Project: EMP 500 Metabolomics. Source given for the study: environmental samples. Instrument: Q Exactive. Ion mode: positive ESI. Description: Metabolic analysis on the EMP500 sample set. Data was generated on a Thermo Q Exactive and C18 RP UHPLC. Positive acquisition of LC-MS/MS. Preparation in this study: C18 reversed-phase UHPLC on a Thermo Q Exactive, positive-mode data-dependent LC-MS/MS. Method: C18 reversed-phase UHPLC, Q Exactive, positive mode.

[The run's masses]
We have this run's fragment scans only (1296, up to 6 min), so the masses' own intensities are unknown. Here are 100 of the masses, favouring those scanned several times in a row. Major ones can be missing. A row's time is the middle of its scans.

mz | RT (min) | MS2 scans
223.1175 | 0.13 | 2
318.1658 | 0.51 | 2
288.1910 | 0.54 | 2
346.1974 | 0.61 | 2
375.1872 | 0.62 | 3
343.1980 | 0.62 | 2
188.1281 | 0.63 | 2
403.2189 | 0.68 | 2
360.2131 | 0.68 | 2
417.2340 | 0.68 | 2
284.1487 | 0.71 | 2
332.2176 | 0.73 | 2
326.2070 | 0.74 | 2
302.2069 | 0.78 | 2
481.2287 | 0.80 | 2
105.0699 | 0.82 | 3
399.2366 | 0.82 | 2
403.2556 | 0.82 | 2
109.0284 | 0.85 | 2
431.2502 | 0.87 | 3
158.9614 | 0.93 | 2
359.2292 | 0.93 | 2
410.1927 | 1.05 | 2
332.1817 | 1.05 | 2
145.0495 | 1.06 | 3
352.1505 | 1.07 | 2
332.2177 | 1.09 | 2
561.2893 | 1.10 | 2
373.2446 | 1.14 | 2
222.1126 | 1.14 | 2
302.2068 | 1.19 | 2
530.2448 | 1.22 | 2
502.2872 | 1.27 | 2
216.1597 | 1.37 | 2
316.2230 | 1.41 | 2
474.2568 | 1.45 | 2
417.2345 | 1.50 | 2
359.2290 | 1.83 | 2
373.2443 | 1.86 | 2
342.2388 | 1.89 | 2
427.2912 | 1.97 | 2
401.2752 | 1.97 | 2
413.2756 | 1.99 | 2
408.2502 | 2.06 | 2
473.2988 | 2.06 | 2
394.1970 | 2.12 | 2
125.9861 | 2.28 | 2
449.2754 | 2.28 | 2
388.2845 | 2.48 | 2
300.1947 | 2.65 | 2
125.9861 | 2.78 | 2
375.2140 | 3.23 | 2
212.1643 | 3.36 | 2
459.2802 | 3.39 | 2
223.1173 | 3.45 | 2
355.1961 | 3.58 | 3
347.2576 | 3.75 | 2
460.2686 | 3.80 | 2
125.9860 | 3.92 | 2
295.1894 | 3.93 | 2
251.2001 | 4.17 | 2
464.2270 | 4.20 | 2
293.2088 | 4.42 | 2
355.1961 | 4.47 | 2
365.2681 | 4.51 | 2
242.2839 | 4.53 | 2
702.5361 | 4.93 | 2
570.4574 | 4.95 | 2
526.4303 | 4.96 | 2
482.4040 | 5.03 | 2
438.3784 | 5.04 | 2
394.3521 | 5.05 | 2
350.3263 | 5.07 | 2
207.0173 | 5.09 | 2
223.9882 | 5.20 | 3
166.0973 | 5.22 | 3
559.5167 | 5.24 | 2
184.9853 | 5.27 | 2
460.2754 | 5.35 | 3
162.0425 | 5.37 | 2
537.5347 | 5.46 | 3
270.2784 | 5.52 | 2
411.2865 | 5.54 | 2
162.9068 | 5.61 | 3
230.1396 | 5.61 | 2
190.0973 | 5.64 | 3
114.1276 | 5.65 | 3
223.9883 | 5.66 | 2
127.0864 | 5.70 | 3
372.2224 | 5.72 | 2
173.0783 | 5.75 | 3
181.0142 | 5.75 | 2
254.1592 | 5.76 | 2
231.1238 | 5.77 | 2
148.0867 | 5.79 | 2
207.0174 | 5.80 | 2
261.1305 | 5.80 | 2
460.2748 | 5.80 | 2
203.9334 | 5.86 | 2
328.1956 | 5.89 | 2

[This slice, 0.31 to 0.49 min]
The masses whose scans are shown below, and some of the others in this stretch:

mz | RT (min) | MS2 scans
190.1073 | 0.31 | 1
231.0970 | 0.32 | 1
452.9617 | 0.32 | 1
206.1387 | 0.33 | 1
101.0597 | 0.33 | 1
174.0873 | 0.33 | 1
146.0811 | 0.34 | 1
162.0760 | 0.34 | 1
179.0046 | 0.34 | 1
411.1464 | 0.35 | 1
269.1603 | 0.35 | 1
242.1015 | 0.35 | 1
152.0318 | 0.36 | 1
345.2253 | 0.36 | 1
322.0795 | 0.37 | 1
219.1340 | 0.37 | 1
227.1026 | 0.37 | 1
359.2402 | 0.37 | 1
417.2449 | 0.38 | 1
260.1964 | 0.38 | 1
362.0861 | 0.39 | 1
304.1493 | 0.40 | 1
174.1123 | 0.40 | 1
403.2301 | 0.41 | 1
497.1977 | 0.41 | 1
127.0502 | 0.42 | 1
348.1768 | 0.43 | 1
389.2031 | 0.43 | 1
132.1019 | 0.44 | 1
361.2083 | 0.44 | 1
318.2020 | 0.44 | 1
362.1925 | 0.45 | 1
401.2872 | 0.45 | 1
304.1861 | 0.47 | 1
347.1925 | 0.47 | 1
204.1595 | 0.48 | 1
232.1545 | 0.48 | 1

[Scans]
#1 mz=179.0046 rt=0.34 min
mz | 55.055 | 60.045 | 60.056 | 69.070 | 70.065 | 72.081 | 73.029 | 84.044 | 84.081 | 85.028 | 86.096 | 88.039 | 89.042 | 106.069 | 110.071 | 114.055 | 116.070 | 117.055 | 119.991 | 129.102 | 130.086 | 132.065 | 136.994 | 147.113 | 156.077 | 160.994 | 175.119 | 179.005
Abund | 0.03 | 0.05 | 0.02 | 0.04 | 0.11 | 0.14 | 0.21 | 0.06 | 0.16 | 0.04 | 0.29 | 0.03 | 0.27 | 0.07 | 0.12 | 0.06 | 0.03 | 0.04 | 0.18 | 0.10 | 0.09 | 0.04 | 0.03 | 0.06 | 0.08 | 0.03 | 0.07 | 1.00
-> Neutral losses: H2O to 160.994, C2H2O to 136.994. No confident formula. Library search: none.

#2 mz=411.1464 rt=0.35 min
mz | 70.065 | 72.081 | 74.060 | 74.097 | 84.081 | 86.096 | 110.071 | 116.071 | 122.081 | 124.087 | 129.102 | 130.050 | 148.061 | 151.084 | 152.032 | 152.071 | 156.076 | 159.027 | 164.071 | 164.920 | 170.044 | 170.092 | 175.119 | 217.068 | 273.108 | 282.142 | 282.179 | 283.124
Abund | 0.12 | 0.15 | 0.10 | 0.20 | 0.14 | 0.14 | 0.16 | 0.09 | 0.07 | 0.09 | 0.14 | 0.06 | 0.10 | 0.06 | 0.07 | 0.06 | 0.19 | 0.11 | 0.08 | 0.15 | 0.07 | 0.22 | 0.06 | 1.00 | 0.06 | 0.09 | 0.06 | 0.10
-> By mass alone: 170.092 C7H12N3O2+, 156.076 C6H10N3O2+, 152.071 C8H10NO2+, 148.061 C5H10NO4+, 130.050 C5H8NO3+, 129.102 C6H13N2O+, 124.087 C6H10N3+, 122.081 C4H12NO3+, 116.071 C5H10NO2+, 110.071 C5H8N3+, 86.096 C5H12N+, 84.081 C5H10N+, 74.097 C4H12N+, 74.060 C3H8NO+, 72.081 C4H10N+, 70.065 C4H8N+. No confident formula. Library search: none.

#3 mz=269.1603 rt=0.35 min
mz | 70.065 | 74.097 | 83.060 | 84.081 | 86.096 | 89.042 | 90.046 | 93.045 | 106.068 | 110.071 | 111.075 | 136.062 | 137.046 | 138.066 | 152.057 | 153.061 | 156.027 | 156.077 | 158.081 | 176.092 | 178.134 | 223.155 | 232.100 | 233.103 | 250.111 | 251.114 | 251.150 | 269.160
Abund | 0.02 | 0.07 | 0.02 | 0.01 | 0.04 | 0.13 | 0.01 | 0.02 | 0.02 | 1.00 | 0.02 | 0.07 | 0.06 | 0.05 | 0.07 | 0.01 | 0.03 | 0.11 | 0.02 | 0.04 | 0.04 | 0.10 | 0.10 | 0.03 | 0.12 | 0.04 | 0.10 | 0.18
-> [M+H]+ of C12H20N4O3; a weak lead is Histidinyl-Isoleucine, CCC(C)C(NC(=O)C(N)Cc1c[nH]cn1)C(=O)O or something close to it. (p = 0.61). Class: Carboxylic acids and derivatives.
Peaks:
  m/z 74.097 C4H12N+ (C8H9N3O3 lost)
  m/z 86.096 C5H12N+ (C7H9N3O3 lost)
  m/z 110.071 C5H8N3+ (C7H13NO3 lost)
  m/z 137.046 C5H5N4O+ (C7H16O2 lost)
  m/z 138.066 C6H8N3O+ (C6H13NO2 lost)
  m/z 156.077 C6H10N3O2+ (C6H11NO lost)
  m/z 223.155 C11H19N4O+ (CH2O2 lost)
  m/z 251.150 C12H19N4O2+ (H2O lost)
  m/z 269.160 C12H21N4O3+ precursor

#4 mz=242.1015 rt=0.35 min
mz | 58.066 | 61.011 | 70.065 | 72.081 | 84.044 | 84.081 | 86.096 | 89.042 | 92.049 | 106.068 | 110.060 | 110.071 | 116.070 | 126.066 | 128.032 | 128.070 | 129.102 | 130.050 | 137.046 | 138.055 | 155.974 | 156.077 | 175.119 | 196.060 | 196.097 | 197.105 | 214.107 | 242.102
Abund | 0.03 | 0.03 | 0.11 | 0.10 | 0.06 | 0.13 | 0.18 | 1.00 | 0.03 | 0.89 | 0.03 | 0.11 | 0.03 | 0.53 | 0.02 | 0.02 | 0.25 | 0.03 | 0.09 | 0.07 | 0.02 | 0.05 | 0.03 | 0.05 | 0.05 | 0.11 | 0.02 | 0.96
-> Tentative composition C11H16NO5+. A better scan would help confirm this.

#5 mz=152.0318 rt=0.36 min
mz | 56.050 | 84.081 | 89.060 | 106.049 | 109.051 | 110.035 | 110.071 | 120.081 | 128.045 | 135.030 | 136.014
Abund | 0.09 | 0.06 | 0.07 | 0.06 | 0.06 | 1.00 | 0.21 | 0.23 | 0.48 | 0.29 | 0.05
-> By mass alone: 135.030 C5H3N4O+, 110.035 C4H4N3O+, 56.050 C3H6N+. No confident formula. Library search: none.

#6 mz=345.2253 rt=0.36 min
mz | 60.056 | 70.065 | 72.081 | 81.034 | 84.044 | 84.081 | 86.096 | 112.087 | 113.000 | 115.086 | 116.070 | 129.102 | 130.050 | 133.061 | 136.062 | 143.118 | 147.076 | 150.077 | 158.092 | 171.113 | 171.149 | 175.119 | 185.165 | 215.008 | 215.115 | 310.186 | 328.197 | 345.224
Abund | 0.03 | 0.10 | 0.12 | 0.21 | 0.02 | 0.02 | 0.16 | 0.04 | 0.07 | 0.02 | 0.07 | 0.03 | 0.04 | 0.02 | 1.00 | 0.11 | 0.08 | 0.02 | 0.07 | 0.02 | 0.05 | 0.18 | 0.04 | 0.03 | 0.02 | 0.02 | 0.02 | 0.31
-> [M+H]+ of C14H28N6O4; a weak lead is Gly-Ile-Arg, CCC(C)C(NC(=O)CN)C(=O)NC(CCCN=C(N)N)C(=O)O or something close to it. (p = 0.52). Class: Polypeptides.
Peaks:
  m/z 70.065 C4H8N+
  m/z 72.081 C4H10N+
  m/z 81.034 C5H5O+
  m/z 86.096 C5H12N+
  m/z 116.070 C5H10NO2+
  m/z 130.050 C5H8NO3+
  m/z 136.062 C5H6N5+
  m/z 143.118 C7H15N2O+
  m/z 147.076 C5H11N2O3+ (C9H18N4O lost)
  m/z 158.092 C6H12N3O2+ (C8H17N3O2 lost)
  m/z 171.149 C9H19N2O+ (C5H10N4O3 lost)
  m/z 175.119 C6H15N4O2+ (C8H14N2O2 lost)
  m/z 185.165 C10H21N2O+ (C4H8N4O3 lost)
  m/z 345.224 C14H29N6O4+ precursor

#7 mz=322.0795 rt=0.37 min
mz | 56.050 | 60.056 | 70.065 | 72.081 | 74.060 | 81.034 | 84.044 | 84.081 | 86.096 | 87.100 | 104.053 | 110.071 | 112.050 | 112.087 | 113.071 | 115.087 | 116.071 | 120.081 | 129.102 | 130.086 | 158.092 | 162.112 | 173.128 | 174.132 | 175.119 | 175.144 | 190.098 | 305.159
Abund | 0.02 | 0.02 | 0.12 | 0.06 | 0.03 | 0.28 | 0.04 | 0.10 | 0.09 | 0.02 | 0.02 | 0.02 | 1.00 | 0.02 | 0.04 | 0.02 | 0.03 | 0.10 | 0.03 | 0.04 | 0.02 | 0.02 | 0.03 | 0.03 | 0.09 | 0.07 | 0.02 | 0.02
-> By mass alone: 120.081 C8H10N+, 112.050 C4H6N3O+, 86.096 C5H12N+, 84.081 C5H10N+, 81.034 C5H5O+, 72.081 C4H10N+, 70.065 C4H8N+. Ranked ion formulas (unconfirmed): C10H17N3O7P+ 0.43; C11H17ClN3O6+ 0.11. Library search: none.

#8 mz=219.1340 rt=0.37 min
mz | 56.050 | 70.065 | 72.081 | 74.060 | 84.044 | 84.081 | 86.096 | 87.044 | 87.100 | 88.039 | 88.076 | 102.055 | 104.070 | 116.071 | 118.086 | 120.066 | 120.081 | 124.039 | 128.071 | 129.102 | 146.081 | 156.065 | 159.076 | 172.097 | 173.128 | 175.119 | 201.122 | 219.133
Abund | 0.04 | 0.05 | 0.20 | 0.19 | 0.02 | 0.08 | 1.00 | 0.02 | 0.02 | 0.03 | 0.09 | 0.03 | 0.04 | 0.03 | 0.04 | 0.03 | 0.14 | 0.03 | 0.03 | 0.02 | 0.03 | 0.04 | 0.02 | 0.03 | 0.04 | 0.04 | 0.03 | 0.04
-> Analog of gamma-Glutamyl-2-aminobutyric acid (CCC(NC(=O)CCC(N)C(=O)O)C(=O)O); mass difference -13.9793, +H2 -O. Likely C9H18N2O4, observed as [M+H]+. The link is tentative.
Peaks:
  m/z 56.050 C3H6N+ (C6H13NO4 lost)
  m/z 70.065 C4H8N+ (C5H11NO4 lost)
  m/z 72.081 C4H10N+ (C5H9NO4 lost)
  m/z 74.060 C3H8NO+ (C6H11NO3 lost)
  m/z 84.044 C4H6NO+ (C5H13NO3 lost)
  m/z 84.081 C5H10N+ (C4H9NO4 lost)
  m/z 86.096 C5H12N+ (C4H7NO4 lost)
  m/z 88.076 C4H10NO+ (C5H9NO3 lost)
  m/z 102.055 C4H8NO2+ (C5H11NO2 lost)
  m/z 116.071 C5H10NO2+ (C4H9NO2 lost)
  m/z 118.086 C5H12NO2+ (C4H7NO2 lost)
  m/z 120.066 C4H10NO3+ (C5H9NO lost)
  m/z 173.128 C8H17N2O2+ (CH2O2 lost)
  m/z 219.133 C9H19N2O4+ precursor

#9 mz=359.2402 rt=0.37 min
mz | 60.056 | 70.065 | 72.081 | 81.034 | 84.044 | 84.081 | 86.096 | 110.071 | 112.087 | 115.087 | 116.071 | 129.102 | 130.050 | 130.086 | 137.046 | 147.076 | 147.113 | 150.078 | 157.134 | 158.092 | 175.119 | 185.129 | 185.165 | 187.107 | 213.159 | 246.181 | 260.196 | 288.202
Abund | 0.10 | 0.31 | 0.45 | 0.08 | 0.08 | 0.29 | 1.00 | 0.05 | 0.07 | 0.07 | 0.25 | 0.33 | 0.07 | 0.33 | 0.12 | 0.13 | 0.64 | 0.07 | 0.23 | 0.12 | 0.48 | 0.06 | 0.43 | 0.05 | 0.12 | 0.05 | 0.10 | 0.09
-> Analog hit: leucylisoleucylarginine | CCC(C)C(NC(=O)C(N)CC(C)C)C(=O)NC(CCCN=C(N)N)C(=O)O | [M+H]+ | delta -42.0470 | -C3H6. So [M+H]+ of C15H30N6O4. The scaffold is a hypothesis.
Peaks:
  m/z 70.065 C4H8N+
  m/z 72.081 C4H10N+
  m/z 81.034 C5H5O+
  m/z 84.044 C4H6NO+
  m/z 84.081 C5H10N+
  m/z 86.096 C5H12N+
  m/z 110.071 C5H8N3+
  m/z 112.087 C5H10N3+
  m/z 115.087 C5H11N2O+
  m/z 116.071 C5H10NO2+
  m/z 129.102 C6H13N2O+
  m/z 130.050 C5H8NO3+
  m/z 130.086 C6H12NO2+
  m/z 137.046 C5H5N4O+
  m/z 147.113 C6H15N2O2+
  m/z 157.134 C8H17N2O+
  m/z 158.092 C6H12N3O2+
  m/z 175.119 C6H15N4O2+ (C9H16N2O2 lost)
  m/z 185.129 C9H17N2O2+ (C6H14N4O2 lost)
  m/z 187.107 C8H15N2O3+ (C7H16N4O lost)
  m/z 288.202 C12H26N5O3+ (C3H5NO lost)

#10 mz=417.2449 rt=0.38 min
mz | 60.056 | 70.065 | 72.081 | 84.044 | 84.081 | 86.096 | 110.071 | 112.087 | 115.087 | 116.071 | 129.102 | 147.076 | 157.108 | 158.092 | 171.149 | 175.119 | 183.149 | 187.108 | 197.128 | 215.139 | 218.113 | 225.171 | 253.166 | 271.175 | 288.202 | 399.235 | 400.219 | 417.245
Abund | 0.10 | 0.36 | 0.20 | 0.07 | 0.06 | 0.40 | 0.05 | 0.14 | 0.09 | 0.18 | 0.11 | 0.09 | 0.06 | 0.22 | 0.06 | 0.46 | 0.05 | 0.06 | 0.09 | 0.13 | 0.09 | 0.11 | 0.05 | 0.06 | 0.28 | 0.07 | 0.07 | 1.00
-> The ion is C17H33N6O6+. (p = 1.00). Class: Polypeptides.
Peaks:
  m/z 70.065 C4H8N+
  m/z 72.081 C4H10N+
  m/z 84.044 C4H6NO+
  m/z 84.081 C5H10N+
  m/z 86.096 C5H12N+
  m/z 110.071 C5H8N3+
  m/z 112.087 C5H10N3+
  m/z 115.087 C5H11N2O+
  m/z 116.071 C5H10NO2+
  m/z 129.102 C6H13N2O+
  m/z 147.076 C5H11N2O3+
  m/z 157.108 C6H13N4O+
  m/z 158.092 C6H12N3O2+
  m/z 171.149 C9H19N2O+
  m/z 175.119 C6H15N4O2+
  m/z 183.149 C10H19N2O+
  m/z 187.108 C8H15N2O3+
  m/z 197.128 C10H17N2O2+
  m/z 215.139 C10H19N2O3+
  m/z 218.113 C8H16N3O4+ (C9H17N3O2 lost)
  m/z 225.171 C11H21N4O+ (C6H12N2O5 lost)
  m/z 253.166 C12H21N4O2+ (C5H12N2O4 lost)
  m/z 271.175 C12H23N4O3+ (C5H10N2O3 lost)
  m/z 288.202 C12H26N5O3+ (C5H7NO3 lost)
  m/z 399.235 C17H31N6O5+ (H2O lost)
  m/z 400.219 C17H30N5O6+ (NH3 lost)
  m/z 417.245 C17H33N6O6+ precursor

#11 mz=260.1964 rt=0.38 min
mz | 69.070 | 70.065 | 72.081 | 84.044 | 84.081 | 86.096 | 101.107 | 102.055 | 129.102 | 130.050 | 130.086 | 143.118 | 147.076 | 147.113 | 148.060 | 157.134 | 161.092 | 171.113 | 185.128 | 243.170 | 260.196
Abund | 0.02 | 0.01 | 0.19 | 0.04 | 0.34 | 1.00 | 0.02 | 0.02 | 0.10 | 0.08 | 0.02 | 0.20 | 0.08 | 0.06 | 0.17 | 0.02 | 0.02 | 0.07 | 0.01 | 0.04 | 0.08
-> Ion C12H26N3O3+, likely [M+H]+ of C12H25N3O3; structure open. (p = 0.99). Class: Carboxylic acids and derivatives.
Peaks:
  m/z 72.081 C4H10N+ (C8H16N2O3 lost)
  m/z 84.044 C4H6NO+ (C8H20N2O2 lost)
  m/z 84.081 C5H10N+ (C7H16N2O3 lost)
  m/z 86.096 C5H12N+ (C7H14N2O3 lost)
  m/z 129.102 C6H13N2O+ (C6H13NO2 lost)
  m/z 130.050 C5H8NO3+ (C7H18N2 lost)
  m/z 143.118 C7H15N2O+ (C5H11NO2 lost)
  m/z 147.076 C5H11N2O3+ (C7H15N lost)
  m/z 147.113 C6H15N2O2+ (C6H11NO lost)
  m/z 171.113 C8H15N2O2+ (C4H11NO lost)
  m/z 260.196 C12H26N3O3+ precursor
Chance of each structure for C12H25N3O3 [M+H]+:
  isoleucyl-lysine, CCC(C)C(N)C(=O)NC(CCCCN)C(=O)O, p=0.17
  leucyllysine, CC(C)CC(N)C(=O)NC(CCCCN)C(=O)O, p=0.10
  H-Lys-Leu-OH, CC(C)CC(NC(=O)C(N)CCCCN)C(=O)O, p=0.04
  Lysyl-Isoleucine, CCC(C)C(NC(=O)C(N)CCCCN)C(=O)O, p=0.04
  not listed, p=0.65

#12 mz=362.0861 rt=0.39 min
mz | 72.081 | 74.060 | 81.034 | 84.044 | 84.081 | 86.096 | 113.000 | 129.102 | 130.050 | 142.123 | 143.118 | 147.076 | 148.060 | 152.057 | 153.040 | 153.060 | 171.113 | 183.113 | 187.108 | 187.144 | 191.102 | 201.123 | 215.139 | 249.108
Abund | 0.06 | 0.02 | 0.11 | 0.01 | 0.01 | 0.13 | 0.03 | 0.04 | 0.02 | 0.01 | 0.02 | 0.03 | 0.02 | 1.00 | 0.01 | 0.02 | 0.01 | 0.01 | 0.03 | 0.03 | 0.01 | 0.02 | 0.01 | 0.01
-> By mass alone: 86.096 C5H12N+, 81.034 C5H5O+, 72.081 C4H10N+. No confident formula. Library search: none.

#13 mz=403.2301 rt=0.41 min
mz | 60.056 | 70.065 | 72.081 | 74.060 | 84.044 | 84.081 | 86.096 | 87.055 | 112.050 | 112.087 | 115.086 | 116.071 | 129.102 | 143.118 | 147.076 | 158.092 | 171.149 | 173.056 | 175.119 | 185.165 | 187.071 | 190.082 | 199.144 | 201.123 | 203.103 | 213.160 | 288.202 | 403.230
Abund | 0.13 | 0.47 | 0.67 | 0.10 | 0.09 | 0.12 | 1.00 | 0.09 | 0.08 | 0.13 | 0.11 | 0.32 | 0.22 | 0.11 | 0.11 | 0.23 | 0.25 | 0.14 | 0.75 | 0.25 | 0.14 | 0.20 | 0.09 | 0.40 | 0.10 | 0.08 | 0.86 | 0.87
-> Ion C16H31N6O6+, likely [M+H]+ of C16H30N6O6; structure open. (p = 0.95). Class: Polypeptides.
Peaks:
  m/z 70.065 C4H8N+
  m/z 72.081 C4H10N+
  m/z 74.060 C3H8NO+
  m/z 84.044 C4H6NO+
  m/z 84.081 C5H10N+
  m/z 86.096 C5H12N+
  m/z 87.055 C3H7N2O+
  m/z 112.050 C4H6N3O+
  m/z 112.087 C5H10N3+
  m/z 115.086 C5H11N2O+
  m/z 116.071 C5H10NO2+
  m/z 129.102 C6H13N2O+
  m/z 143.118 C7H15N2O+
  m/z 147.076 C5H11N2O3+
  m/z 158.092 C6H12N3O2+
  m/z 171.149 C9H19N2O+
  m/z 173.056 C6H9N2O4+
  m/z 175.119 C6H15N4O2+
  m/z 185.165 C10H21N2O+
  m/z 187.071 C7H11N2O4+
  m/z 190.082 C6H12N3O4+
  m/z 199.144 C10H19N2O2+
  m/z 201.123 C9H17N2O3+
  m/z 203.103 C8H15N2O4+
  m/z 213.160 C11H21N2O2+ (C5H10N4O4 lost)
  m/z 288.202 C12H26N5O3+ (C4H5NO3 lost)
  m/z 403.230 C16H31N6O6+ precursor

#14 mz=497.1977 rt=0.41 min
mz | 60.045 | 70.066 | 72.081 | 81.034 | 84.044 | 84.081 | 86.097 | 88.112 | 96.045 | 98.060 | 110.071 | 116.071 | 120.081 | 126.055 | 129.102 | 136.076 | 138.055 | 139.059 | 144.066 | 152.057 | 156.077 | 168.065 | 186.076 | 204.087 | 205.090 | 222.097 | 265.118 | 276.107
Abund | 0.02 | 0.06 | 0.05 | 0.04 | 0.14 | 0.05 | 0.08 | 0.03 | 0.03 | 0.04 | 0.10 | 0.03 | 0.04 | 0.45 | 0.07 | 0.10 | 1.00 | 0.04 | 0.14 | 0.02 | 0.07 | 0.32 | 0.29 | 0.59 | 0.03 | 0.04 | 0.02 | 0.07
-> [M+H]+ of C19H32N2O13; probably (NAG)(NAM)-None, CC(=O)NC1C(OC2C(CO)OC(O)C(NC(C)=O)C2OC(C)C(=O)O)OC(CO)C(O)C1O or a near isomer. (p = 0.76). Class: Organooxygen compounds.
Peaks:
  m/z 70.066 C4H8N+
  m/z 72.081 C4H10N+
  m/z 84.044 C4H6NO+
  m/z 84.081 C5H10N+
  m/z 86.097 C5H12N+
  m/z 120.081 C8H10N+
  m/z 126.055 C6H8NO2+
  m/z 129.102 C6H13N2O+
  m/z 136.076 C8H10NO+
  m/z 138.055 C7H8NO2+
  m/z 144.066 C6H10NO3+
  m/z 168.065 C8H10NO3+
  m/z 186.076 C8H12NO4+
  m/z 204.087 C8H14NO5+
  m/z 276.107 C11H18NO7+
Chance of each structure for C19H32N2O13 [M+H]+:
  (NAG)(NAM)-None, CC(=O)NC1C(OC2C(CO)OC(O)C(NC(C)=O)C2OC(C)C(=O)O)OC(CO)C(O)C1O, p=0.23
  beta-MurNAc-(1->4)-GlcpNAc, CC(=O)NC1C(O)OC(CO)C(OC2OC(CO)C(O)C(OC(C)C(=O)O)C2NC(C)=O)C1O, p=0.15
  not listed, p=0.62

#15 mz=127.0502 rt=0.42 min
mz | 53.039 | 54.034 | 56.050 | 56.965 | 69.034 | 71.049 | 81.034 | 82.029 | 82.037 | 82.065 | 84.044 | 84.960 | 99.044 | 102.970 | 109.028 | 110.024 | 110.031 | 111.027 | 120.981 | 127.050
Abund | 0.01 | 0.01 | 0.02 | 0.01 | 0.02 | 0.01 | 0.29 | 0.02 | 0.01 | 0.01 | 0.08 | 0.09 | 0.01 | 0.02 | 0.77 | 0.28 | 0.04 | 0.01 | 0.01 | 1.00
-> The ion is C5H7N2O2+.

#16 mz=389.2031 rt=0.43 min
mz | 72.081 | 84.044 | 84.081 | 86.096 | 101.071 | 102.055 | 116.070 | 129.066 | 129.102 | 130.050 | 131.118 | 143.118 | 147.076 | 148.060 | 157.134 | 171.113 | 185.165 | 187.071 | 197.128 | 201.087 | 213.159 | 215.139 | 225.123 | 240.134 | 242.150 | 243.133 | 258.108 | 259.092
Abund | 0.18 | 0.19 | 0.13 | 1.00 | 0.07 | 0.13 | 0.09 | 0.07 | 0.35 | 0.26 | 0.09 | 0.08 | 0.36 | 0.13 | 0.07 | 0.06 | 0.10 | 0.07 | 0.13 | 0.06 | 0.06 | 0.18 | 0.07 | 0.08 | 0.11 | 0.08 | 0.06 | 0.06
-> Tentative composition C16H29N4O7+. This ion alone may not settle the call. (p = 0.84).
Peaks:
  m/z 72.081 C4H10N+
  m/z 84.044 C4H6NO+
  m/z 84.081 C5H10N+
  m/z 86.096 C5H12N+
  m/z 101.071 C4H9N2O+
  m/z 102.055 C4H8NO2+
  m/z 116.070 C5H10NO2+
  m/z 129.066 C5H9N2O2+
  m/z 129.102 C6H13N2O+
  m/z 130.050 C5H8NO3+
  m/z 131.118 C6H15N2O+
  m/z 143.118 C7H15N2O+
  m/z 147.076 C5H11N2O3+
  m/z 148.060 C5H10NO4+
  m/z 157.134 C8H17N2O+
  m/z 171.113 C8H15N2O2+
  m/z 185.165 C10H21N2O+
  m/z 187.071 C7H11N2O4+
  m/z 197.128 C10H17N2O2+ (C6H12N2O5 lost)
  m/z 201.087 C8H13N2O4+ (C8H16N2O3 lost)
  m/z 213.159 C11H21N2O2+ (C5H8N2O5 lost)
  m/z 215.139 C10H19N2O3+ (C6H10N2O4 lost)
  m/z 225.123 C11H17N2O3+ (C5H12N2O4 lost)
  m/z 240.134 C11H18N3O3+ (C5H11NO4 lost)
  m/z 242.150 C11H20N3O3+ (C5H9NO4 lost)
  m/z 243.133 C11H19N2O4+ (C5H10N2O3 lost)
  m/z 258.108 C10H16N3O5+ (C6H13NO2 lost)
  m/z 259.092 C10H15N2O6+ (C6H14N2O lost)

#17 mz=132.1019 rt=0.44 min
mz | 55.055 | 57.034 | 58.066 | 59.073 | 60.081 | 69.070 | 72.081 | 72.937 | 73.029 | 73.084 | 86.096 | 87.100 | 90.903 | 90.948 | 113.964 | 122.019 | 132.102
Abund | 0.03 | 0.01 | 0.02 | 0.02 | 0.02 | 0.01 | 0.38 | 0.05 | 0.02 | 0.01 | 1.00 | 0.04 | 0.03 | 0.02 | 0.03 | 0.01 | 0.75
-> [M+H]+ of C6H13NO2; a weak lead is Leucine, CC(C)CC(N)C(=O)O or something close to it. (p = 0.53). Class: Carboxylic acids and derivatives.
Peaks:
  m/z 72.081 C4H10N+ (C2H4O2 lost)
  m/z 86.096 C5H12N+ (CH2O2 lost)
  m/z 132.102 C6H14NO2+ precursor
Chance of each structure for C6H13NO2 [M+H]+:
  Leucine, CC(C)CC(N)C(=O)O, p=0.26
  Isoleucine, CCC(C)C(N)C(=O)O, p=0.09
  not listed, p=0.65

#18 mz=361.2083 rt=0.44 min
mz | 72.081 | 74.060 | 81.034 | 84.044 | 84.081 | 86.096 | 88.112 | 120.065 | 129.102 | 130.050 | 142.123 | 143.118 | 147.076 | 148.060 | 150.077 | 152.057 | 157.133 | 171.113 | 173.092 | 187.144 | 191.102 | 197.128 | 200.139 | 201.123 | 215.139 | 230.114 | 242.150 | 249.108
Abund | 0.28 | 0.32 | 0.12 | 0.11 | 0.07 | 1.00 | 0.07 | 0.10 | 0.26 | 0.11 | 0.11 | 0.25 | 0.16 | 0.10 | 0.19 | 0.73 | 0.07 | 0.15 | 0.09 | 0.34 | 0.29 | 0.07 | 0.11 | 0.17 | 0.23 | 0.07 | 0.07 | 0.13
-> Tentative composition C15H29N4O6+. A better scan would help confirm this. (p = 0.72).
Peaks:
  m/z 72.081 C4H10N+
  m/z 74.060 C3H8NO+
  m/z 81.034 C5H5O+
  m/z 84.044 C4H6NO+
  m/z 84.081 C5H10N+
  m/z 86.096 C5H12N+
  m/z 88.112 C5H14N+
  m/z 120.065 C4H10NO3+
  m/z 129.102 C6H13N2O+
  m/z 130.050 C5H8NO3+
  m/z 142.123 C8H16NO+
  m/z 143.118 C7H15N2O+
  m/z 147.076 C5H11N2O3+
  m/z 148.060 C5H10NO4+
  m/z 157.133 C8H17N2O+
  m/z 171.113 C8H15N2O2+ (C7H14N2O4 lost)
  m/z 173.092 C7H13N2O3+ (C8H16N2O3 lost)
  m/z 187.144 C9H19N2O2+ (C6H10N2O4 lost)
  m/z 191.102 C7H15N2O4+ (C8H14N2O2 lost)
  m/z 197.128 C10H17N2O2+ (C5H12N2O4 lost)
  m/z 200.139 C9H18N3O2+ (C6H11NO4 lost)
  m/z 201.123 C9H17N2O3+ (C6H12N2O3 lost)
  m/z 215.139 C10H19N2O3+ (C5H10N2O3 lost)
  m/z 230.114 C9H16N3O4+ (C6H13NO2 lost)
  m/z 242.150 C11H20N3O3+ (C4H9NO3 lost)
  m/z 249.108 C9H17N2O6+ (C6H12N2 lost)

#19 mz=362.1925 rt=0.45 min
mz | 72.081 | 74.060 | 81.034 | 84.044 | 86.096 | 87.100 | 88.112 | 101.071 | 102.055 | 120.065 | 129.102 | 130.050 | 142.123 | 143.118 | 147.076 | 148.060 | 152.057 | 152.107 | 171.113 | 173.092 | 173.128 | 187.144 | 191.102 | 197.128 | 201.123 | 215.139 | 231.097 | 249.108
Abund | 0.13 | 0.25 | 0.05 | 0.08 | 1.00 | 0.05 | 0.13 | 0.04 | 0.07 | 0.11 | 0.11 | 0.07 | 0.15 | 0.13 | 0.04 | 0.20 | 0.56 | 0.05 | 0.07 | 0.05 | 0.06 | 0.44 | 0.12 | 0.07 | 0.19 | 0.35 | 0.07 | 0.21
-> Ion C15H28N3O7+, likely [M+H]+ of C15H27N3O7; structure open. (p = 0.97). Class: Polypeptides.
Peaks:
  m/z 72.081 C4H10N+
  m/z 74.060 C3H8NO+
  m/z 81.034 C5H5O+
  m/z 84.044 C4H6NO+
  m/z 86.096 C5H12N+
  m/z 88.112 C5H14N+
  m/z 101.071 C4H9N2O+
  m/z 102.055 C4H8NO2+
  m/z 120.065 C4H10NO3+
  m/z 129.102 C6H13N2O+
  m/z 130.050 C5H8NO3+
  m/z 142.123 C8H16NO+
  m/z 143.118 C7H15N2O+
  m/z 147.076 C5H11N2O3+
  m/z 148.060 C5H10NO4+
  m/z 152.107 C9H14NO+
  m/z 171.113 C8H15N2O2+ (C7H13NO5 lost)
  m/z 173.092 C7H13N2O3+ (C8H15NO4 lost)
  m/z 173.128 C8H17N2O2+ (C7H11NO5 lost)
  m/z 187.144 C9H19N2O2+ (C6H9NO5 lost)
  m/z 191.102 C7H15N2O4+ (C8H13NO3 lost)
  m/z 197.128 C10H17N2O2+ (C5H11NO5 lost)
  m/z 201.123 C9H17N2O3+ (C6H11NO4 lost)
  m/z 215.139 C10H19N2O3+ (C5H9NO4 lost)
  m/z 231.097 C9H15N2O5+ (C6H13NO2 lost)
  m/z 249.108 C9H17N2O6+ (C6H11NO lost)
Chance of each structure for C15H27N3O7 [M+H]+:
  Leu-Thr-Glu, CC(C)CC(N)C(=O)NC(C(=O)NC(CCC(=O)O)C(=O)O)C(C)O, p=0.12
  Ile-Thr-Glu, CCC(C)C(N)C(=O)NC(C(=O)NC(CCC(=O)O)C(=O)O)C(C)O, p=0.09
  not listed, p=0.79

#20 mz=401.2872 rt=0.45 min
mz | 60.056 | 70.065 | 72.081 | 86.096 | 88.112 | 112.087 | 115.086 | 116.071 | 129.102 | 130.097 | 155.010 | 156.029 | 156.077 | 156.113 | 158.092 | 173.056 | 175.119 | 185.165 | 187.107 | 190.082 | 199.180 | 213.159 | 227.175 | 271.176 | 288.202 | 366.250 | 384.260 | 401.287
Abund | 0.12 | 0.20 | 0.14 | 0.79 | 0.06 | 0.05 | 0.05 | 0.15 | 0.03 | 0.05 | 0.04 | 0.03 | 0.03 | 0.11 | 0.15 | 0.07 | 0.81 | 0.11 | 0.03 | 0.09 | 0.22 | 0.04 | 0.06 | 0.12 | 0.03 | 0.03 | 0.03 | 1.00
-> [M+H]+ of C18H36N6O4: isoleucylleucylarginine, CCC(C)C(N)C(=O)NC(CC(C)C)C(=O)NC(CCCN=C(N)N)C(=O)O, or an isomer much like it. (p = 0.96). Class: Polypeptides.
Peaks:
  m/z 70.065 C4H8N+
  m/z 72.081 C4H10N+
  m/z 86.096 C5H12N+
  m/z 88.112 C5H14N+
  m/z 112.087 C5H10N3+
  m/z 115.086 C5H11N2O+
  m/z 116.071 C5H10NO2+
  m/z 130.097 C5H12N3O+
  m/z 156.113 C7H14N3O+
  m/z 158.092 C6H12N3O2+
  m/z 173.056 C6H9N2O4+
  m/z 175.119 C6H15N4O2+
  m/z 185.165 C10H21N2O+
  m/z 190.082 C6H12N3O4+
  m/z 199.180 C11H23N2O+
  m/z 213.159 C11H21N2O2+ (C7H16N4O2 lost)
  m/z 227.175 C12H23N2O2+ (C6H14N4O2 lost)
  m/z 271.176 C12H23N4O3+ (C6H14N2O lost)
  m/z 288.202 C12H26N5O3+ (C6H11NO lost)
  m/z 401.287 C18H37N6O4+ precursor

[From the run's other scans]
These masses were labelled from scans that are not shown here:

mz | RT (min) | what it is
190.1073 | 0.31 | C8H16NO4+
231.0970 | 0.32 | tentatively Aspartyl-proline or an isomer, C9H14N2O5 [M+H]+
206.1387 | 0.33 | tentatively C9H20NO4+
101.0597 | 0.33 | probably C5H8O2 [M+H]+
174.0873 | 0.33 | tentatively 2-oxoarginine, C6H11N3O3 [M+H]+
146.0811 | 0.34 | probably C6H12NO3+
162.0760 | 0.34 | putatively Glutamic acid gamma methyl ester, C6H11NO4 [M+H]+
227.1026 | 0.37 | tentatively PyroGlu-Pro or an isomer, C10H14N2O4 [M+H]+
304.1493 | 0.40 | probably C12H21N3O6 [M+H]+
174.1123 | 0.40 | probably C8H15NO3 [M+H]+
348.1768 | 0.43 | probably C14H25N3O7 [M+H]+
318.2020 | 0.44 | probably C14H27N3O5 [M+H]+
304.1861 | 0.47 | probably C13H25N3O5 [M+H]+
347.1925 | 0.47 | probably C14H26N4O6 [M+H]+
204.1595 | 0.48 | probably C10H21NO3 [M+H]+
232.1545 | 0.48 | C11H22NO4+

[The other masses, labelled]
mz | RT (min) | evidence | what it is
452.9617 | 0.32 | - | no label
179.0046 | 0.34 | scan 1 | no label
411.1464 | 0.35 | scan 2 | no label
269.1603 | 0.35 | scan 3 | tentatively Histidinyl-Isoleucine or an isomer, C12H20N4O3 [M+H]+
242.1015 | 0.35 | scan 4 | tentatively C11H16NO5+
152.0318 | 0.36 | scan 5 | no label
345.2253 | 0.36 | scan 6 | tentatively Gly-Ile-Arg or an isomer, C14H28N6O4 [M+H]+
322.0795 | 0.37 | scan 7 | no label
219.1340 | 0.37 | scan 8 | probably C9H18N2O4 [M+H]+
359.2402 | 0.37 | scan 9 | probably C15H30N6O4 [M+H]+
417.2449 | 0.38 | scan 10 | C17H33N6O6+
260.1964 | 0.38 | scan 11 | probably C12H25N3O3 [M+H]+
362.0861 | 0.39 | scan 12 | no label
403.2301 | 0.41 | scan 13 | probably C16H30N6O6 [M+H]+
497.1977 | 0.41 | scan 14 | likely (NAG)(NAM)-None or an isomer, C19H32N2O13 [M+H]+
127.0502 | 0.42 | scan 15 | probably C5H7N2O2+
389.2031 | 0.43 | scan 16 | tentatively C16H29N4O7+
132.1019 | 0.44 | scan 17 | tentatively Leucine or an isomer, C6H13NO2 [M+H]+
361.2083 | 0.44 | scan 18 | tentatively C15H29N4O6+
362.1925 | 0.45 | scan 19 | probably C15H27N3O7 [M+H]+
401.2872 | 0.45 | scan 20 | isoleucylleucylarginine or an isomer, C18H36N6O4 [M+H]+